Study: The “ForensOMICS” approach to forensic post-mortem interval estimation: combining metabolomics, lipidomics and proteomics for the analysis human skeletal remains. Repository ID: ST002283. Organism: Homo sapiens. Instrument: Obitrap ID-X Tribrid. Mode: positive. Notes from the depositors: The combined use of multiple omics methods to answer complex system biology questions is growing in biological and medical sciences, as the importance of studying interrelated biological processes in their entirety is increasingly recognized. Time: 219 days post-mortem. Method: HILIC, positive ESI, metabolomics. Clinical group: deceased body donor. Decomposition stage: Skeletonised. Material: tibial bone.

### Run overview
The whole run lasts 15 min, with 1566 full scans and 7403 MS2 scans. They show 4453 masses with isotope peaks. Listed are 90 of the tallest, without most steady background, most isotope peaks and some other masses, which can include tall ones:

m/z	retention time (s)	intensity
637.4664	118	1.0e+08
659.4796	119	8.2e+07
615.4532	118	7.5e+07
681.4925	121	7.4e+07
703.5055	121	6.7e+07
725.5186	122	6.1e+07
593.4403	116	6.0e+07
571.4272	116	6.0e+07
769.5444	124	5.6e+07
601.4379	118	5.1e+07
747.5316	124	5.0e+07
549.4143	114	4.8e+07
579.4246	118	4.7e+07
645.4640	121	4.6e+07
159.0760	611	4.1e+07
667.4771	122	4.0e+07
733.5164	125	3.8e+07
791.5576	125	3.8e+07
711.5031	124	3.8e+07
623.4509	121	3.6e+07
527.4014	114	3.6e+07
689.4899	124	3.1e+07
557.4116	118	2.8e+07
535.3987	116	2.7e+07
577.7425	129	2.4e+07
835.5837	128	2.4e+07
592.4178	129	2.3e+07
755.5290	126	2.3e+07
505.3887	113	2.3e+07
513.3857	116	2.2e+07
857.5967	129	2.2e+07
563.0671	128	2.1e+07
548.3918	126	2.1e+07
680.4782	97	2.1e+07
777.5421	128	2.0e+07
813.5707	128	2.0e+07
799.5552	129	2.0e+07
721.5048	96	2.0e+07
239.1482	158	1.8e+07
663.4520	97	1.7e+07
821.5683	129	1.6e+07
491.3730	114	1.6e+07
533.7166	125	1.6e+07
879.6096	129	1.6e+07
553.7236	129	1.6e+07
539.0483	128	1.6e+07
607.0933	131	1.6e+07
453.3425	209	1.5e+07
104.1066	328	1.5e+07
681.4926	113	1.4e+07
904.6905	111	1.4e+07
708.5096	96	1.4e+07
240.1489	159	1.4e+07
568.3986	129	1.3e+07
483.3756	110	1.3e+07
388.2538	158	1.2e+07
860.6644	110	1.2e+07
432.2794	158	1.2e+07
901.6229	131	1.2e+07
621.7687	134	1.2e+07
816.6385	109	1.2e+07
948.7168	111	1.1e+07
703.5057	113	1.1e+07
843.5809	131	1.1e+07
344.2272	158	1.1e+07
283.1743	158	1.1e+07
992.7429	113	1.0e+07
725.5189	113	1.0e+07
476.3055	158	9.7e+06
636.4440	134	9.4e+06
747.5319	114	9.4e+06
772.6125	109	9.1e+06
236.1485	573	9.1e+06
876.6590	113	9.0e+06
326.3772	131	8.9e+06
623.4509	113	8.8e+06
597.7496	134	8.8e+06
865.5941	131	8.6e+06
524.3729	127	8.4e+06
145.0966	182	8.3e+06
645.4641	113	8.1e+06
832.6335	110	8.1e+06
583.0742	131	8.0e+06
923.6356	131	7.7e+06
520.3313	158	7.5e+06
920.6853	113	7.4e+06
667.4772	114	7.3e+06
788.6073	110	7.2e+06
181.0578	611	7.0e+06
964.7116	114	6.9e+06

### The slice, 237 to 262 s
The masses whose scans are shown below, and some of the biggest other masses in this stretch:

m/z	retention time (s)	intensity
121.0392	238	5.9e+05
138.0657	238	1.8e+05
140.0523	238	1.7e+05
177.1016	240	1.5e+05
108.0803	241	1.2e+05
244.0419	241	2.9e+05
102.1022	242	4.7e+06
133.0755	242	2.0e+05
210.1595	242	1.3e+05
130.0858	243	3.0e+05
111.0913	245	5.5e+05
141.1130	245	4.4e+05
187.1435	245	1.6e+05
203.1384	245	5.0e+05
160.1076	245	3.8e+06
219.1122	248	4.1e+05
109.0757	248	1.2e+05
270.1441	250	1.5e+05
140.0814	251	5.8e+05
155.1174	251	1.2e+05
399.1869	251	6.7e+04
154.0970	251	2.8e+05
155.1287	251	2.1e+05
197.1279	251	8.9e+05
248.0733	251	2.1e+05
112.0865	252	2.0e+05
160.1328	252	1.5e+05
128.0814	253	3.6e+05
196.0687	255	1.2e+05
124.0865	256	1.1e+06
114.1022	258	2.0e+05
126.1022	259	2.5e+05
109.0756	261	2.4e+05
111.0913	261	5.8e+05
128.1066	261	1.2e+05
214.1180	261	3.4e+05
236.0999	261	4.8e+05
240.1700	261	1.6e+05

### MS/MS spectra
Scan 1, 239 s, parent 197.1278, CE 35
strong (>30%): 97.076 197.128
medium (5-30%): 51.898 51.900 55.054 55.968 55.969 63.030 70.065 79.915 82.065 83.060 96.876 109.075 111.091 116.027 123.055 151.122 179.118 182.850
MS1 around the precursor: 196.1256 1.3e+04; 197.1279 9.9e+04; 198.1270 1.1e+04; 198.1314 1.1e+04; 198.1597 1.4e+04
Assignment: Composition C10H17N2O2+; not identified further. Confidence 0.96.
Peaks: 197.128 = C10H17N2O2+ precursor; 179.118 = C10H15N2O+ (H2O lost); 151.122 = C9H15N2+ (CH2O2 lost); 123.055 = C6H7N2O+ (C4H10O lost); 111.091 = C6H11N2+ (C4H6O2 lost); 109.075 = C6H9N2+ (C4H8O2 lost); 97.076 = C5H9N2+ (C5H8O2 lost); 83.060 = C4H7N2+ (C6H10O2 lost); 82.065 = C5H8N+ (C5H9NO2 lost); 70.065 = C4H8N+ (C6H9NO2 lost); 55.054 = C4H7+ (C6H10N2O2 lost)

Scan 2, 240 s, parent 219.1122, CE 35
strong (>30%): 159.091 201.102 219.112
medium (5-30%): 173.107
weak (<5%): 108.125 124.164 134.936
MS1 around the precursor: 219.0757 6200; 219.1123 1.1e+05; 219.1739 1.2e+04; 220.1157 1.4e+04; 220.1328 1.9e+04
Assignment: Ion C12H15N2O2+, likely [M+H]+ of C12H14N2O2; structure open. Confidence 0.97.
Candidates for C12H14N2O2 [M+H]+, with the chance of each: 3-(5,6-dimethyl-1H-benzimidazol-2-yl)propanoic acid, Cc1cc2nc(CCC(=O)O)[nH]c2cc1C (0.23); something else (0.77)
Peaks: 219.112 = C12H15N2O2+ precursor; 201.102 = C12H13N2O+ (H2O lost); 173.107 = C11H13N2+ (CH2O2 lost); 159.091 = C10H11N2+ (C2H4O2 lost)

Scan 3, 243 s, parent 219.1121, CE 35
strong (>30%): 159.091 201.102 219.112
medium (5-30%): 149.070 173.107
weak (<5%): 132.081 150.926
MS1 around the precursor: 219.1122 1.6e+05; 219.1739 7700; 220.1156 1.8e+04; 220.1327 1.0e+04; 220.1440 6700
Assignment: Ion C12H15N2O2+, likely [M+H]+ of C12H14N2O2; structure open. Confidence 0.95.
Candidates for C12H14N2O2 [M+H]+, with the chance of each: 3-(5,6-dimethyl-1H-benzimidazol-2-yl)propanoic acid, Cc1cc2nc(CCC(=O)O)[nH]c2cc1C (0.23); something else (0.77)
Peaks: 219.112 = C12H15N2O2+ precursor; 201.102 = C12H13N2O+ (H2O lost); 173.107 = C11H13N2+ (CH2O2 lost); 159.091 = C10H11N2+ (C2H4O2 lost); 149.070 = C8H9N2O+ (C4H6O lost); 132.081 = C9H10N+ (C3H5NO2 lost)

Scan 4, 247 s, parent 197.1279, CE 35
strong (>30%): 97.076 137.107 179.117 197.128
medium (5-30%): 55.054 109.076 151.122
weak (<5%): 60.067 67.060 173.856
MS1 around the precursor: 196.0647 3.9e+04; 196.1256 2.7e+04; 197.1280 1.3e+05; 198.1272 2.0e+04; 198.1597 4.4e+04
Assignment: Ion C10H17N2O2+, likely [M+H]+ of C10H16N2O2; structure open. Confidence 0.93.
Peaks: 197.128 = C10H17N2O2+ precursor; 179.117 = C10H15N2O+ (H2O lost); 151.122 = C9H15N2+ (CH2O2 lost); 137.107 = C8H13N2+ (C2H4O2 lost); 109.076 = C6H9N2+ (C4H8O2 lost); 97.076 = C5H9N2+ (C5H8O2 lost); 55.054 = C4H7+ (C6H10N2O2 lost)

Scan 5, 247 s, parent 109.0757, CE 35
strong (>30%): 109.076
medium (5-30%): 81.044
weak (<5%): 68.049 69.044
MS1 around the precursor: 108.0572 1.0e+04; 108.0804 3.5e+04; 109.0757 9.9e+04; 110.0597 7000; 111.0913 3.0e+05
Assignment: Ion C6H9N2+, likely [M+H]+ of C6H8N2; structure open. Confidence 0.90.
Candidates for C6H8N2 [M+H]+, with the chance of each: N-[(Z)-prop-1-enyl]ethanimidoyl cyanide, CC=CN=C(C)C#N (0.21); 5-prop-2-enyl-1H-pyrazole, C=CCc1ccn[nH]1 (0.04); 2-(2H-azirin-3-yl)butanenitrile, CCC(C#N)C1=NC1 (0.03); something else (0.72)
Peaks: 109.076 = C6H9N2+ precursor; 81.044 = C4H5N2+ (C2H4 lost); 69.044 = C3H5N2+ (C3H4 lost); 68.049 = C4H6N+ (C2H3N lost)

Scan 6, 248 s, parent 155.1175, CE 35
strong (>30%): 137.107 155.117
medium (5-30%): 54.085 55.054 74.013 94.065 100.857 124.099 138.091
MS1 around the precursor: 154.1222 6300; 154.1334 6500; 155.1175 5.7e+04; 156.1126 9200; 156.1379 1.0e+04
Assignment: Composition C8H15N2O+; not identified further. Confidence 0.97.
Peaks: 155.117 = C8H15N2O+ precursor; 138.091 = C8H12NO+ (NH3 lost); 137.107 = C8H13N2+ (H2O lost); 94.065 = C6H8N+ (C2H7NO lost); 55.054 = C4H7+ (C4H8N2O lost)

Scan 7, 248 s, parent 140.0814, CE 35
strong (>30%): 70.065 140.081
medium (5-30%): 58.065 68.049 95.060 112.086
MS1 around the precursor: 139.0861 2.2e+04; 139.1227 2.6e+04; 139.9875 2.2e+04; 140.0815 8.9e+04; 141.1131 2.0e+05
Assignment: Ion C6H10N3O+, likely [M+H]+ of C6H9N3O; structure open. Confidence 0.94.
Peaks: 140.081 = C6H10N3O+ precursor; 112.086 = C5H10N3+ (CO lost); 95.060 = C5H7N2+ (CH3NO lost); 70.065 = C4H8N+ (C2H2N2O lost); 68.049 = C4H6N+ (C2H4N2O lost); 58.065 = C3H8N+ (C3H2N2O lost)

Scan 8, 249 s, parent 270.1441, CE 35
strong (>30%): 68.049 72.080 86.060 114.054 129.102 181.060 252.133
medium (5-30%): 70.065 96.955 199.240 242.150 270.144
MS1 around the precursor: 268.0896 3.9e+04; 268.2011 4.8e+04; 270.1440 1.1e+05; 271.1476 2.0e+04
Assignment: Ion C12H20N3O4+, likely [M+H]+ of C12H19N3O4; structure open. Confidence 0.98.
Peaks: 270.144 = C12H20N3O4+ precursor; 252.133 = C12H18N3O3+ (H2O lost); 181.060 = C8H9N2O3+ (C4H11NO lost); 129.102 = C6H13N2O+ (C6H7NO3 lost); 114.054 = C5H8NO2+ (C7H12N2O2 lost); 86.060 = C4H8NO+ (C8H12N2O3 lost); 72.080 = C4H10N+ (C8H10N2O4 lost); 70.065 = C4H8N+; 68.049 = C4H6N+

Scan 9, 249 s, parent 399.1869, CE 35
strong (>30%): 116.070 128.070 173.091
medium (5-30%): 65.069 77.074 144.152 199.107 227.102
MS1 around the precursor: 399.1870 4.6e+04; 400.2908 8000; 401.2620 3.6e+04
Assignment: Ion C17H27N4O7+, likely [M+H]+ of C17H26N4O7; structure open. Confidence 0.81. Likely class: Polypeptides.
Peaks: 227.102 = C10H15N2O4+ (C7H12N2O3 lost); 199.107 = C9H15N2O3+; 173.091 = C7H13N2O3+; 128.070 = C6H10NO2+; 116.070 = C5H10NO2+

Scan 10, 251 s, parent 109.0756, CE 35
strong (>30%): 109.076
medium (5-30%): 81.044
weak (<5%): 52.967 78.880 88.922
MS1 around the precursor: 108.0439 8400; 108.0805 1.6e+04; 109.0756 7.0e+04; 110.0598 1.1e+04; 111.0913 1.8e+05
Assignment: Ion C6H9N2+, likely [M+H]+ of C6H8N2; structure open.

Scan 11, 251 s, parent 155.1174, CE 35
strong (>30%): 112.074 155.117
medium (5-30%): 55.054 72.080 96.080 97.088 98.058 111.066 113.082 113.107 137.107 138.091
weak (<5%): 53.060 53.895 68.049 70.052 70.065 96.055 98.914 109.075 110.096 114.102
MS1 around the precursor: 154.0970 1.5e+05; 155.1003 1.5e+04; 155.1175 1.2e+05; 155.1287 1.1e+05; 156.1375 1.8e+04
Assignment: Ion C8H15N2O+, likely [M+H]+ of C8H14N2O; structure open. Confidence 0.86. The spectrum may be mixed.
Peaks: 155.117 = C8H15N2O+ precursor; 138.091 = C8H12NO+ (NH3 lost); 137.107 = C8H13N2+ (H2O lost); 113.107 = C6H13N2+ (C2H2O lost); 110.096 = C7H12N+ (CH3NO lost); 109.075 = C6H9N2+ (C2H6O lost); 96.080 = C6H10N+ (C2H5NO lost); 72.080 = C4H10N+ (C4H5NO lost); 70.065 = C4H8N+ (C4H7NO lost); 68.049 = C4H6N+ (C4H9NO lost); 55.054 = C4H7+ (C4H8N2O lost)

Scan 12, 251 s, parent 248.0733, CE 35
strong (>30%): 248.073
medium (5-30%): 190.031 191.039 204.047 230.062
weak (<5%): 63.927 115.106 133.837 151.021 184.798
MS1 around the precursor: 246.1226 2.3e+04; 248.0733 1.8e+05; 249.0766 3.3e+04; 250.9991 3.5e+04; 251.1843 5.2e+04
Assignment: Ion formula probably C13H14NO2S+. Confidence 0.77.
Peaks: 248.073 = C13H14NO2S+ precursor; 230.062 = C13H12NOS+ (H2O lost); 204.047 = C11H10NOS+ (C2H4O lost); 191.039 = C10H9NOS+•; 190.031 = C10H8NOS+ (C3H6O lost); 151.021 = C8H7OS+ (C5H7NO lost)

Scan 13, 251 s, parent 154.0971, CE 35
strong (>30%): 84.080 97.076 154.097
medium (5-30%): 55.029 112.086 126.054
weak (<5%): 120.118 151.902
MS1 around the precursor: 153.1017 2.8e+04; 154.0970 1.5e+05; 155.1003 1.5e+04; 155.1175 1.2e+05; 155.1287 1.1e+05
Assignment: Composition C7H12N3O+; not identified further. Confidence 0.99.
Peaks: 154.097 = C7H12N3O+ precursor; 112.086 = C5H10N3+ (C2H2O lost); 97.076 = C5H9N2+ (C2H3NO lost); 84.080 = C5H10N+ (C2H2N2O lost); 55.029 = C2H3N2+ (C5H9NO lost)

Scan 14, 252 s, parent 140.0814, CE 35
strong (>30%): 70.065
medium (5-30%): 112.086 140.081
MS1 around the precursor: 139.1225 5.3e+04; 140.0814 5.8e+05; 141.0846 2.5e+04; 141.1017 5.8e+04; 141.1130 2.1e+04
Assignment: Composition C6H10N3O+; not identified further. Confidence 1.00.
Peaks: 140.081 = C6H10N3O+ precursor; 112.086 = C5H10N3+ (CO lost); 70.065 = C4H8N+ (C2H2N2O lost)

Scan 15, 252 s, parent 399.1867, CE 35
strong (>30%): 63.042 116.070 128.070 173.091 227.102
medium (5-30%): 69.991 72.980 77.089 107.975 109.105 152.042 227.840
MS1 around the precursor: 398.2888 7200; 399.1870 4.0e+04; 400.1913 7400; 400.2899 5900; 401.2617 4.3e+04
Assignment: Ion C17H27N4O7+, likely [M+H]+ of C17H26N4O7; structure open. A better scan would help confirm this. Confidence 0.77.
Peaks: 227.102 = C10H15N2O4+ (C7H12N2O3 lost); 173.091 = C7H13N2O3+; 128.070 = C6H10NO2+; 116.070 = C5H10NO2+

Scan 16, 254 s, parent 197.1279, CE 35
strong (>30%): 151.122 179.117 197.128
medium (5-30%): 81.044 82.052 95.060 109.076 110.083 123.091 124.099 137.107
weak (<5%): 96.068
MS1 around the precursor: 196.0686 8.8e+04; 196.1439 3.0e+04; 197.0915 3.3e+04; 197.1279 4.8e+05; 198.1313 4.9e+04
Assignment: Ion C10H17N2O2+, likely [M+H]+ of C10H16N2O2; structure open. Confidence 0.95.
Candidates for C10H16N2O2 [M+H]+, with the chance of each: 7-(1H-imidazol-2-yl)heptanoic acid, O=C(O)CCCCCCc1ncc[nH]1 (0.15); 7-(1H-imidazol-5-yl)heptanoic acid, O=C(O)CCCCCCc1cnc[nH]1 (0.08); something else (0.77)
Peaks: 197.128 = C10H17N2O2+ precursor; 179.117 = C10H15N2O+ (H2O lost); 151.122 = C9H15N2+ (CH2O2 lost); 137.107 = C8H13N2+ (C2H4O2 lost); 123.091 = C7H11N2+ (C3H6O2 lost); 109.076 = C6H9N2+ (C4H8O2 lost); 95.060 = C5H7N2+ (C5H10O2 lost); 81.044 = C4H5N2+ (C6H12O2 lost)

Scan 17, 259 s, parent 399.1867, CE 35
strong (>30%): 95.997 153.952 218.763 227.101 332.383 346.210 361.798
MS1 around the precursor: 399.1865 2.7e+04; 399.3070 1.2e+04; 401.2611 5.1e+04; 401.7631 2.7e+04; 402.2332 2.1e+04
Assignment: Ion formula probably C17H27N4O7+. A better scan would help confirm this. Some main peaks are unassigned, so the spectrum may be mixed.

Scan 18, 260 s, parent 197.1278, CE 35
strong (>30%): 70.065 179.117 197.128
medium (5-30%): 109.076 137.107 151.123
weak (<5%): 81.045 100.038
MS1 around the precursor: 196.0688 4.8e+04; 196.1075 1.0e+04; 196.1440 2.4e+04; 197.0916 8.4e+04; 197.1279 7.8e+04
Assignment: Ion C10H17N2O2+, likely [M+H]+ of C10H16N2O2; structure open. Confidence 0.74. The spectrum may be mixed.
Candidates for C10H16N2O2 [M+H]+, with the chance of each: 1-[(2S)-pyrrolidine-2-carbonyl]pyrrolidine-2-carbaldehyde, O=CC1CCCN1C(=O)C1CCCN1 (0.10); something else (0.90)
Peaks: 197.128 = C10H17N2O2+ precursor; 179.117 = C10H15N2O+ (H2O lost); 151.123 = C9H15N2+ (CH2O2 lost); 137.107 = C8H13N2+ (C2H4O2 lost); 109.076 = C6H9N2+ (C4H8O2 lost); 100.038 = C4H6NO2+ (C6H11N lost); 81.045 = C4H5N2+ (C6H12O2 lost); 70.065 = C4H8N+ (C6H9NO2 lost)

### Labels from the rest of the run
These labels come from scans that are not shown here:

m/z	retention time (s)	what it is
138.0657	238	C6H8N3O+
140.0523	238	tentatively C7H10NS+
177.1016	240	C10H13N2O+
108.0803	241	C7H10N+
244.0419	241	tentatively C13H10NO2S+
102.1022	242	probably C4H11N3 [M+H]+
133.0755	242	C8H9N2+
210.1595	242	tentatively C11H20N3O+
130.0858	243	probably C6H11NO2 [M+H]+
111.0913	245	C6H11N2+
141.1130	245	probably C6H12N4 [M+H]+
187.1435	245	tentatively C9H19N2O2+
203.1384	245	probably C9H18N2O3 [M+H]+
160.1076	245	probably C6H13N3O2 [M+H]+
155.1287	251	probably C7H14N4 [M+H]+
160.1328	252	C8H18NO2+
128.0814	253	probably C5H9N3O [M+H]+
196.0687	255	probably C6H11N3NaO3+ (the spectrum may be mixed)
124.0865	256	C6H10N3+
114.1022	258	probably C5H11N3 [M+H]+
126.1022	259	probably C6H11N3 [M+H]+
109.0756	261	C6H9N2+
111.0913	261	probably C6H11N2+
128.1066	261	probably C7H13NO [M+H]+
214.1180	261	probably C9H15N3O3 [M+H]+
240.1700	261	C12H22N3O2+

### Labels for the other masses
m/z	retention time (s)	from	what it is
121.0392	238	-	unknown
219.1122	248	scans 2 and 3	probably C12H14N2O2 [M+H]+
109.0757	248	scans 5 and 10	probably C6H8N2 [M+H]+
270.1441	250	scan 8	probably C12H19N3O4 [M+H]+
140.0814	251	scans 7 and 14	probably C6H9N3O [M+H]+
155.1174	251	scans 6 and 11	probably C8H14N2O [M+H]+ (the spectrum may be mixed)
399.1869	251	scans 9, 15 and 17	probably C17H26N4O7 [M+H]+
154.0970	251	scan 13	C7H12N3O+
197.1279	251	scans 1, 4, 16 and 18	probably C10H16N2O2 [M+H]+
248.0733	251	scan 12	tentatively C13H14NO2S+
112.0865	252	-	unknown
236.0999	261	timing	probably [M+Na]+ of the molecule that gives 214.1180 (C9H15N3O3)

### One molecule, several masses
- At 261 s, 2 masses probably come from one molecule, C9H15N3O3: 214.1180 [M+H]+ and 236.0999 [M+Na]+.